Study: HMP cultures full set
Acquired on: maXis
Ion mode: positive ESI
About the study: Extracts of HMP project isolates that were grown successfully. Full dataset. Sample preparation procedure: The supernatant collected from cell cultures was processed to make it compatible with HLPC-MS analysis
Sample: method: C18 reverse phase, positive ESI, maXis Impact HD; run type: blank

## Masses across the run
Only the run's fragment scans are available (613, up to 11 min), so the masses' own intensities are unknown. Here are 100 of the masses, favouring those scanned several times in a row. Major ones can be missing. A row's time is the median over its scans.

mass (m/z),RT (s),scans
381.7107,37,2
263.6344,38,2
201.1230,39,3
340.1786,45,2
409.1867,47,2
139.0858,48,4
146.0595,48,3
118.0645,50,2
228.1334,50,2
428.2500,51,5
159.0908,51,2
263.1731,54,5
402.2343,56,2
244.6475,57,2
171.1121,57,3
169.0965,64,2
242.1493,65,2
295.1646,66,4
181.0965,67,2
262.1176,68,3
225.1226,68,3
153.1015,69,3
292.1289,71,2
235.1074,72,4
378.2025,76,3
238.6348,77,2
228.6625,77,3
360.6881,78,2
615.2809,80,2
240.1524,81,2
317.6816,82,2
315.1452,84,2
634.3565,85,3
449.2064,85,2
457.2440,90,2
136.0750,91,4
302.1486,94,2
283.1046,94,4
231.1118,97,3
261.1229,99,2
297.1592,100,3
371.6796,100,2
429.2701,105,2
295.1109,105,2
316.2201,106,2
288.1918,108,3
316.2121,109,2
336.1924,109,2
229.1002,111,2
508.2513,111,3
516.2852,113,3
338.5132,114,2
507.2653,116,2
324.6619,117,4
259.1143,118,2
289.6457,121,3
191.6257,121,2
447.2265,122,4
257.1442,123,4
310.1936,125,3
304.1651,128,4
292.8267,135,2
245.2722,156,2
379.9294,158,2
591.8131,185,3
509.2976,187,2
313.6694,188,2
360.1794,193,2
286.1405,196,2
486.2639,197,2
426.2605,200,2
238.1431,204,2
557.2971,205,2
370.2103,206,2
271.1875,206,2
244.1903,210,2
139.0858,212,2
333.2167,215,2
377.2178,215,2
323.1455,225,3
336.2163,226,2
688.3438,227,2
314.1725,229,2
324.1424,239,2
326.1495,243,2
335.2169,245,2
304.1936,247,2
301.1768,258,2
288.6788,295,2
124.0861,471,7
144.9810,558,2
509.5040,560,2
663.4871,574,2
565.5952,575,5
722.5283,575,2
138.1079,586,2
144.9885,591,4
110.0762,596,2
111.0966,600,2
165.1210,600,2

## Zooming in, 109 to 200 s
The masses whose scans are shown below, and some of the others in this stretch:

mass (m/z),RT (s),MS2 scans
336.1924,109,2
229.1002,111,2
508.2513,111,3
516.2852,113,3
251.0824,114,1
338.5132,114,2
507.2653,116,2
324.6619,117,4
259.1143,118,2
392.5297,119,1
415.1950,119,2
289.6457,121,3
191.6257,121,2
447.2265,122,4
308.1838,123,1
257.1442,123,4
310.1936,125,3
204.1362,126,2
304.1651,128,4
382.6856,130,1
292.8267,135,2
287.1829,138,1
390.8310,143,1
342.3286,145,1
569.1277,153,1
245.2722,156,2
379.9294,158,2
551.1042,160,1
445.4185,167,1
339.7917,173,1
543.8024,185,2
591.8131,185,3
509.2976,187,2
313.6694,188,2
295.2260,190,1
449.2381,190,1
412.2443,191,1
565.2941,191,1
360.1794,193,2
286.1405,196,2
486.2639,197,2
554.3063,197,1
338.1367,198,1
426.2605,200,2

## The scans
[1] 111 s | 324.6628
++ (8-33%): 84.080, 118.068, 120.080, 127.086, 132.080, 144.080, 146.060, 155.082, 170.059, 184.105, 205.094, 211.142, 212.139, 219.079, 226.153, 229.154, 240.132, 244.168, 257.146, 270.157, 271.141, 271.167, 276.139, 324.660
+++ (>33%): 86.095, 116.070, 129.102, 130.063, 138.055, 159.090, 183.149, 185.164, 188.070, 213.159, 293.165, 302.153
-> By mass alone: 116.070 C5H10NO2+, 86.095 C5H12N+, 84.080 C5H10N+. Often a marker: 86.095 (leucine or isoleucine immonium), 84.080 (lysine or pipecolate immonium); isomers are possible.

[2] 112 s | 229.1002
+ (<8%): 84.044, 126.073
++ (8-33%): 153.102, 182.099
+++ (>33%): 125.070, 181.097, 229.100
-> [M+H]+ of C10H16N2O2S; a weak lead is cyclo(methionylpropyl), CSCCC1NC(=O)C2CCCN2C1=O or something close to it.
Assigned peaks: 229.100: C10H17N2O2S+ (precursor) | 181.097: C9H13N2O2+ (CH4S lost) | 153.102: C8H13N2O+ (C2H4OS lost) | 125.070: C6H9N2O+ (C4H8OS lost)

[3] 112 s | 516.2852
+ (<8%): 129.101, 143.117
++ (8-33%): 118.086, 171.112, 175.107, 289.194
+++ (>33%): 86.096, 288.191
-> By mass alone: 118.086 C5H12NO2+, 86.096 C5H12N+. Often a marker: 86.096 (leucine or isoleucine immonium); isomers are possible. Formula candidates: C31H38N3O4+, score 0.27.

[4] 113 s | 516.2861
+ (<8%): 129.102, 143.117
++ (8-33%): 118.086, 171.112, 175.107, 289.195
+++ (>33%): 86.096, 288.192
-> By mass alone: 118.086 C5H12NO2+, 86.096 C5H12N+. Often a marker: 86.096 (leucine or isoleucine immonium); isomers are possible. Formula candidates: C31H38N3O4+, score 0.11.

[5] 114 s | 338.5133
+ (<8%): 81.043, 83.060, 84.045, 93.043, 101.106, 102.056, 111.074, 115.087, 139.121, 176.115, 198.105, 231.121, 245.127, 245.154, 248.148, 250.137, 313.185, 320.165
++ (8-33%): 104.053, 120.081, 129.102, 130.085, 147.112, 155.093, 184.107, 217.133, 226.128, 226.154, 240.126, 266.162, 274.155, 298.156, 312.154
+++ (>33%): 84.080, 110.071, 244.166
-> By mass alone: 84.080 C5H10N+. Often a marker: 84.080 (lysine or pipecolate immonium); isomers are possible.

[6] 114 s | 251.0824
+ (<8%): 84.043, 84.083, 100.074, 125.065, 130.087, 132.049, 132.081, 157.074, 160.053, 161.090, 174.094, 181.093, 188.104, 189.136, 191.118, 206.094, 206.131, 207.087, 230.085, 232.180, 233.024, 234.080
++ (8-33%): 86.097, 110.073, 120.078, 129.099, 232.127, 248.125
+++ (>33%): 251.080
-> Elutes with scan 2, and together they fit one molecule, C10H16N2O2S, as [M+H]+ there and [M+Na]+ here. So this ion is probably C10H16N2NaO2S+.

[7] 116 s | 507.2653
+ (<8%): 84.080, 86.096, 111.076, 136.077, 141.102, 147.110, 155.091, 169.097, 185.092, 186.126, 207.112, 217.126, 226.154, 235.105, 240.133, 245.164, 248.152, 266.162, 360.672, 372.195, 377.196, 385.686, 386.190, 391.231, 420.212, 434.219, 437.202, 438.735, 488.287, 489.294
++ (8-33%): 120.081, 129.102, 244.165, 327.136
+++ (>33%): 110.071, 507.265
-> By mass alone: 129.102 C6H13N2O+, 86.096 C5H12N+, 84.080 C5H10N+. Often a marker: 84.080 (lysine or pipecolate immonium); isomers are possible.

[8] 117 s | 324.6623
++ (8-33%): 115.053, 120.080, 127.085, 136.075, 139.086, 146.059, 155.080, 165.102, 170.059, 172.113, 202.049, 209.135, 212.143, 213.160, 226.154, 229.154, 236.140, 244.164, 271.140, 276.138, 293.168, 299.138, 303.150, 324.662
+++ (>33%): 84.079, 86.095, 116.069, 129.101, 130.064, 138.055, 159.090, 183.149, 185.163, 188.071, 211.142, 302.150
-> By mass alone: 116.069 C5H10NO2+, 86.095 C5H12N+. Often a marker: 86.095 (leucine or isoleucine immonium); isomers are possible.

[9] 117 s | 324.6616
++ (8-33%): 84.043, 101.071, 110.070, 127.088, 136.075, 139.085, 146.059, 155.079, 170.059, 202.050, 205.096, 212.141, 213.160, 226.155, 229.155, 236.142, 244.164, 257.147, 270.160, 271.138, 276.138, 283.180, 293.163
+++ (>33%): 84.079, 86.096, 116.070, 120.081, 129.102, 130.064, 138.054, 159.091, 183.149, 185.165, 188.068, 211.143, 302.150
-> By mass alone: 116.070 C5H10NO2+, 101.071 C4H9N2O+, 86.096 C5H12N+, 84.079 C5H10N+. Often a marker: 86.096 (leucine or isoleucine immonium), 84.079 (lysine or pipecolate immonium); isomers are possible.

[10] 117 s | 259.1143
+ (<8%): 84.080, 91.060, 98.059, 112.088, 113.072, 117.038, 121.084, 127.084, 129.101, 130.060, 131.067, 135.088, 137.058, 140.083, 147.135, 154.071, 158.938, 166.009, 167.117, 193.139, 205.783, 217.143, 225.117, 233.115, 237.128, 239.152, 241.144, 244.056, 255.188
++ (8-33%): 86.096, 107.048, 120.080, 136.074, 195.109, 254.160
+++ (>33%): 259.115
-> By mass alone: 84.080 C5H10N+. Often a marker: 84.080 (lysine or pipecolate immonium); isomers are possible.

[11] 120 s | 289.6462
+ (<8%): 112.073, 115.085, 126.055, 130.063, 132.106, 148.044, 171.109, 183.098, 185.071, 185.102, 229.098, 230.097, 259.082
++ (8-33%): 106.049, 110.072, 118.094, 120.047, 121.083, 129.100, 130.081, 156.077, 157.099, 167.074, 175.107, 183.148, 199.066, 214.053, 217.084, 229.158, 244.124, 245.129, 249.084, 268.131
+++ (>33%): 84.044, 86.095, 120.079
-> By mass alone: 86.095 C5H12N+, 84.044 C4H6NO+. Often a marker: 86.095 (leucine or isoleucine immonium), 84.044 (glutamate or glutamine fragment); isomers are possible.

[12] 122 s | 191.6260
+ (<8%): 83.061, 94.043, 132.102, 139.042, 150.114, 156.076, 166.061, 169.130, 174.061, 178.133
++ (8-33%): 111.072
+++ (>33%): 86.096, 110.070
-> No annotation.

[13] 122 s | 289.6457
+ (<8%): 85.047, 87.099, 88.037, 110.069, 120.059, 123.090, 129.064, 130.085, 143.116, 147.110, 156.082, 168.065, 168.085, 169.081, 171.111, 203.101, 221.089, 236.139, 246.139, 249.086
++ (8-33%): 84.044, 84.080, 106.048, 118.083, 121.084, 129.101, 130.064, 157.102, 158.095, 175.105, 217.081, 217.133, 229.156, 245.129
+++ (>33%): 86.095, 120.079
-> By mass alone: 86.095 C5H12N+, 84.080 C5H10N+. Often a marker: 86.095 (leucine or isoleucine immonium); isomers are possible.

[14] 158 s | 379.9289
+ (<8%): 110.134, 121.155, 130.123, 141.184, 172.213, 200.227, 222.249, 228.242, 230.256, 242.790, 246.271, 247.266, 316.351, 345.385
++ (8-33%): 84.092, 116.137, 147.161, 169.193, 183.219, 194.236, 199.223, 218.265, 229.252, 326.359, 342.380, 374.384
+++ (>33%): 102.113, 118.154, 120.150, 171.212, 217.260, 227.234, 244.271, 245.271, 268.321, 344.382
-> By mass alone: 147.161 C6H19N4+, 130.123 C7H16NO+.

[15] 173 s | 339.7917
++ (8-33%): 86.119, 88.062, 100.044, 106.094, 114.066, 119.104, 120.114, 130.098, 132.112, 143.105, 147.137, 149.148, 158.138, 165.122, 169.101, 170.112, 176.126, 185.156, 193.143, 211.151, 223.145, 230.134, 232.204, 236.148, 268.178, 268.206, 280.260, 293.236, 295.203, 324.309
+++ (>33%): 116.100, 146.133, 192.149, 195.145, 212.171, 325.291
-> By mass alone: 132.112 C5H14N3O+, 120.114 C4H14N3O+.

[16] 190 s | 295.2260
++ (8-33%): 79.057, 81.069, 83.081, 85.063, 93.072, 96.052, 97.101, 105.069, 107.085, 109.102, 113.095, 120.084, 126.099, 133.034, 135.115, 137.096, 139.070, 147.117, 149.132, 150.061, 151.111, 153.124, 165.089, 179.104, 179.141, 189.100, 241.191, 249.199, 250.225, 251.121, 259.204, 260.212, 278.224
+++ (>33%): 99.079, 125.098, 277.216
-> The ion is C18H31O3+.
Assigned peaks: 278.224: C18H30O2+• | 277.216: C18H29O2+ (H2O lost) | 260.212: C18H28O+• | 259.204: C18H27O+ (2 H2O lost) | 179.141: C12H19O+ (C6H12O2 lost) | 151.111: C10H15O+ (C8H16O2 lost) | 149.132: C11H17+ (C7H14O3 lost) | 147.117: C11H15+ (C7H16O3 lost) | 137.096: C9H13O+ (C9H18O2 lost) | 113.095: C7H13O+ (C11H18O2 lost) | 107.085: C8H11+ (C10H20O3 lost) | 105.069: C8H9+ (C10H22O3 lost) | 99.079: C6H11O+ (C12H20O2 lost) | 97.101: C7H13+ (C11H18O3 lost) | 85.063: C5H9O+ | 81.069: C6H9+

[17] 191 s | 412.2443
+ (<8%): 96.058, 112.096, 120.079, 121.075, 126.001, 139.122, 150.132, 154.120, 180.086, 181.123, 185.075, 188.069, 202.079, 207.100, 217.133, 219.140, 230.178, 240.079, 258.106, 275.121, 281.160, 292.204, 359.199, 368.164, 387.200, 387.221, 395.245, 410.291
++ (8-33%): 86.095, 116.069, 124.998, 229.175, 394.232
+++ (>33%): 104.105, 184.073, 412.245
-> Tentatively the lipid LPC 10:0 (C18H38NO7P, [M+H]+). A better scan would help confirm this.
Assigned peaks: 412.245: C18H39NO7P+ (precursor) | 394.232: C18H37NO6P+ (H2O lost) | 292.204: C14H31NO3P+ (C4H8O4 lost) | 207.100: C12H15O3+ | 188.069: C11H10NO2+ | 184.073: C5H15NO4P+ | 86.095: C5H12N+

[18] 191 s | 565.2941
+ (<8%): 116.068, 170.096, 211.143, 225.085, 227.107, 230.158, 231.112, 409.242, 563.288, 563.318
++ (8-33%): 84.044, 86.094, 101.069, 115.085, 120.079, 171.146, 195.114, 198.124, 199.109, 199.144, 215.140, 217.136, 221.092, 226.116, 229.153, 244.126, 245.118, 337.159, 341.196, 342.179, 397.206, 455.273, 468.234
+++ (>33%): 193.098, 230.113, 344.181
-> By mass alone: 170.096 C12H12N+, 115.085 C5H11N2O+, 84.044 C4H6NO+.

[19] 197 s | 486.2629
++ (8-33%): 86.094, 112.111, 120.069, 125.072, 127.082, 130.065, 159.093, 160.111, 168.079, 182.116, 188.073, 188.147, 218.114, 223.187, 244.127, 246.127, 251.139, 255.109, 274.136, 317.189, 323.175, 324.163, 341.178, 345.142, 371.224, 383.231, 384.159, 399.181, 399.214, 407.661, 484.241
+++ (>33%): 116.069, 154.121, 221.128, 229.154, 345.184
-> By mass alone: 130.065 C9H8N+, 116.069 C5H10NO2+, 112.111 C7H14N+. Often a marker: 130.065 (indole methylene); isomers are possible.

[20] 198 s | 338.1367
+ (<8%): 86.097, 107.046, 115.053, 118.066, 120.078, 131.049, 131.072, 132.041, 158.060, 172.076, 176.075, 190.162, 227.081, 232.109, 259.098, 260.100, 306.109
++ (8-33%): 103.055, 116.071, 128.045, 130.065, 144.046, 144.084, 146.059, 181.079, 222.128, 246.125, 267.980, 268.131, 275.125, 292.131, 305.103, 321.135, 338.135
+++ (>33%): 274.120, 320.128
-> The ion is C20H20NO4+.
Assigned peaks: 338.135: C20H20NO4+ (precursor) | 321.135: C20H19NO3+• | 320.128: C20H18NO3+ (H2O lost) | 305.103: C19H15NO3+• | 292.131: C19H18NO2+ (CH2O2 lost) | 274.120: C19H16NO+ (CH2O2 + H2O lost) | 268.131: C17H18NO2+ (C3H2O2 lost) | 246.125: C18H16N+ (C2H4O4 lost) | 222.128: C16H16N+ (C4H4O4 lost) | 172.076: C11H10NO+ (C9H10O3 lost) | 158.060: C10H8NO+ (C10H12O3 lost) | 146.059: C9H8NO+ (C11H12O3 lost) | 131.049: C9H7O+ | 130.065: C9H8N+ | 116.071: C5H10NO2+ | 115.053: C9H7+ | 103.055: C8H7+

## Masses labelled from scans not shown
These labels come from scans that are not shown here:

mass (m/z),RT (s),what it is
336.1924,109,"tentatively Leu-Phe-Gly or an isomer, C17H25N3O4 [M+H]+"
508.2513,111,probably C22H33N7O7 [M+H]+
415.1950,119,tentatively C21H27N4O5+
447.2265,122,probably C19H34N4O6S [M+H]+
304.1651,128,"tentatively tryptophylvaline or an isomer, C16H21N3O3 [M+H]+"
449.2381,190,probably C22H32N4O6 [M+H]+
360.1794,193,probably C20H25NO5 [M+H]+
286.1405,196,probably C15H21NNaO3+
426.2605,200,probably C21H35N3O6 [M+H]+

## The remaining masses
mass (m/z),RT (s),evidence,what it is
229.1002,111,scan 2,"tentatively cyclo(methionylpropyl) or an isomer, C10H16N2O2S [M+H]+"
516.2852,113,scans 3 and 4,no label
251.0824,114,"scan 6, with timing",probably [M+Na]+ of the molecule that gives 229.1002 (tentatively cyclo(methionylpropyl) or an isomer)
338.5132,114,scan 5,no label
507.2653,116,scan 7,no label
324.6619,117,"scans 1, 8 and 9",no label
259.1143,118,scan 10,no label
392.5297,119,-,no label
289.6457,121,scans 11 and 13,no label
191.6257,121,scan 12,no label
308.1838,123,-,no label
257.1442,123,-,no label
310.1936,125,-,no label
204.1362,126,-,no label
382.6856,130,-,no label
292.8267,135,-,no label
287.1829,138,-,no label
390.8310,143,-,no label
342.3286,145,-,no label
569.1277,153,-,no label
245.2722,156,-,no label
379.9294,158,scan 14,no label
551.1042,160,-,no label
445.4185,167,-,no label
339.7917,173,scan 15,no label
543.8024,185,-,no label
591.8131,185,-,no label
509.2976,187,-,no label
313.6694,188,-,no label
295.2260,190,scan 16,C18H31O3+
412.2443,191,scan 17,"tentatively LPC 10:0, C18H38NO7P [M+H]+"
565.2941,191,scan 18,no label
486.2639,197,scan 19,no label
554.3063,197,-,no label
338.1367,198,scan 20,C20H20NO4+

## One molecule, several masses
- At 111 s, 2 masses probably come from one molecule, tentatively cyclo(methionylpropyl) or an isomer (C10H16N2O2S): 229.1002 [M+H]+ and 251.0824 [M+Na]+.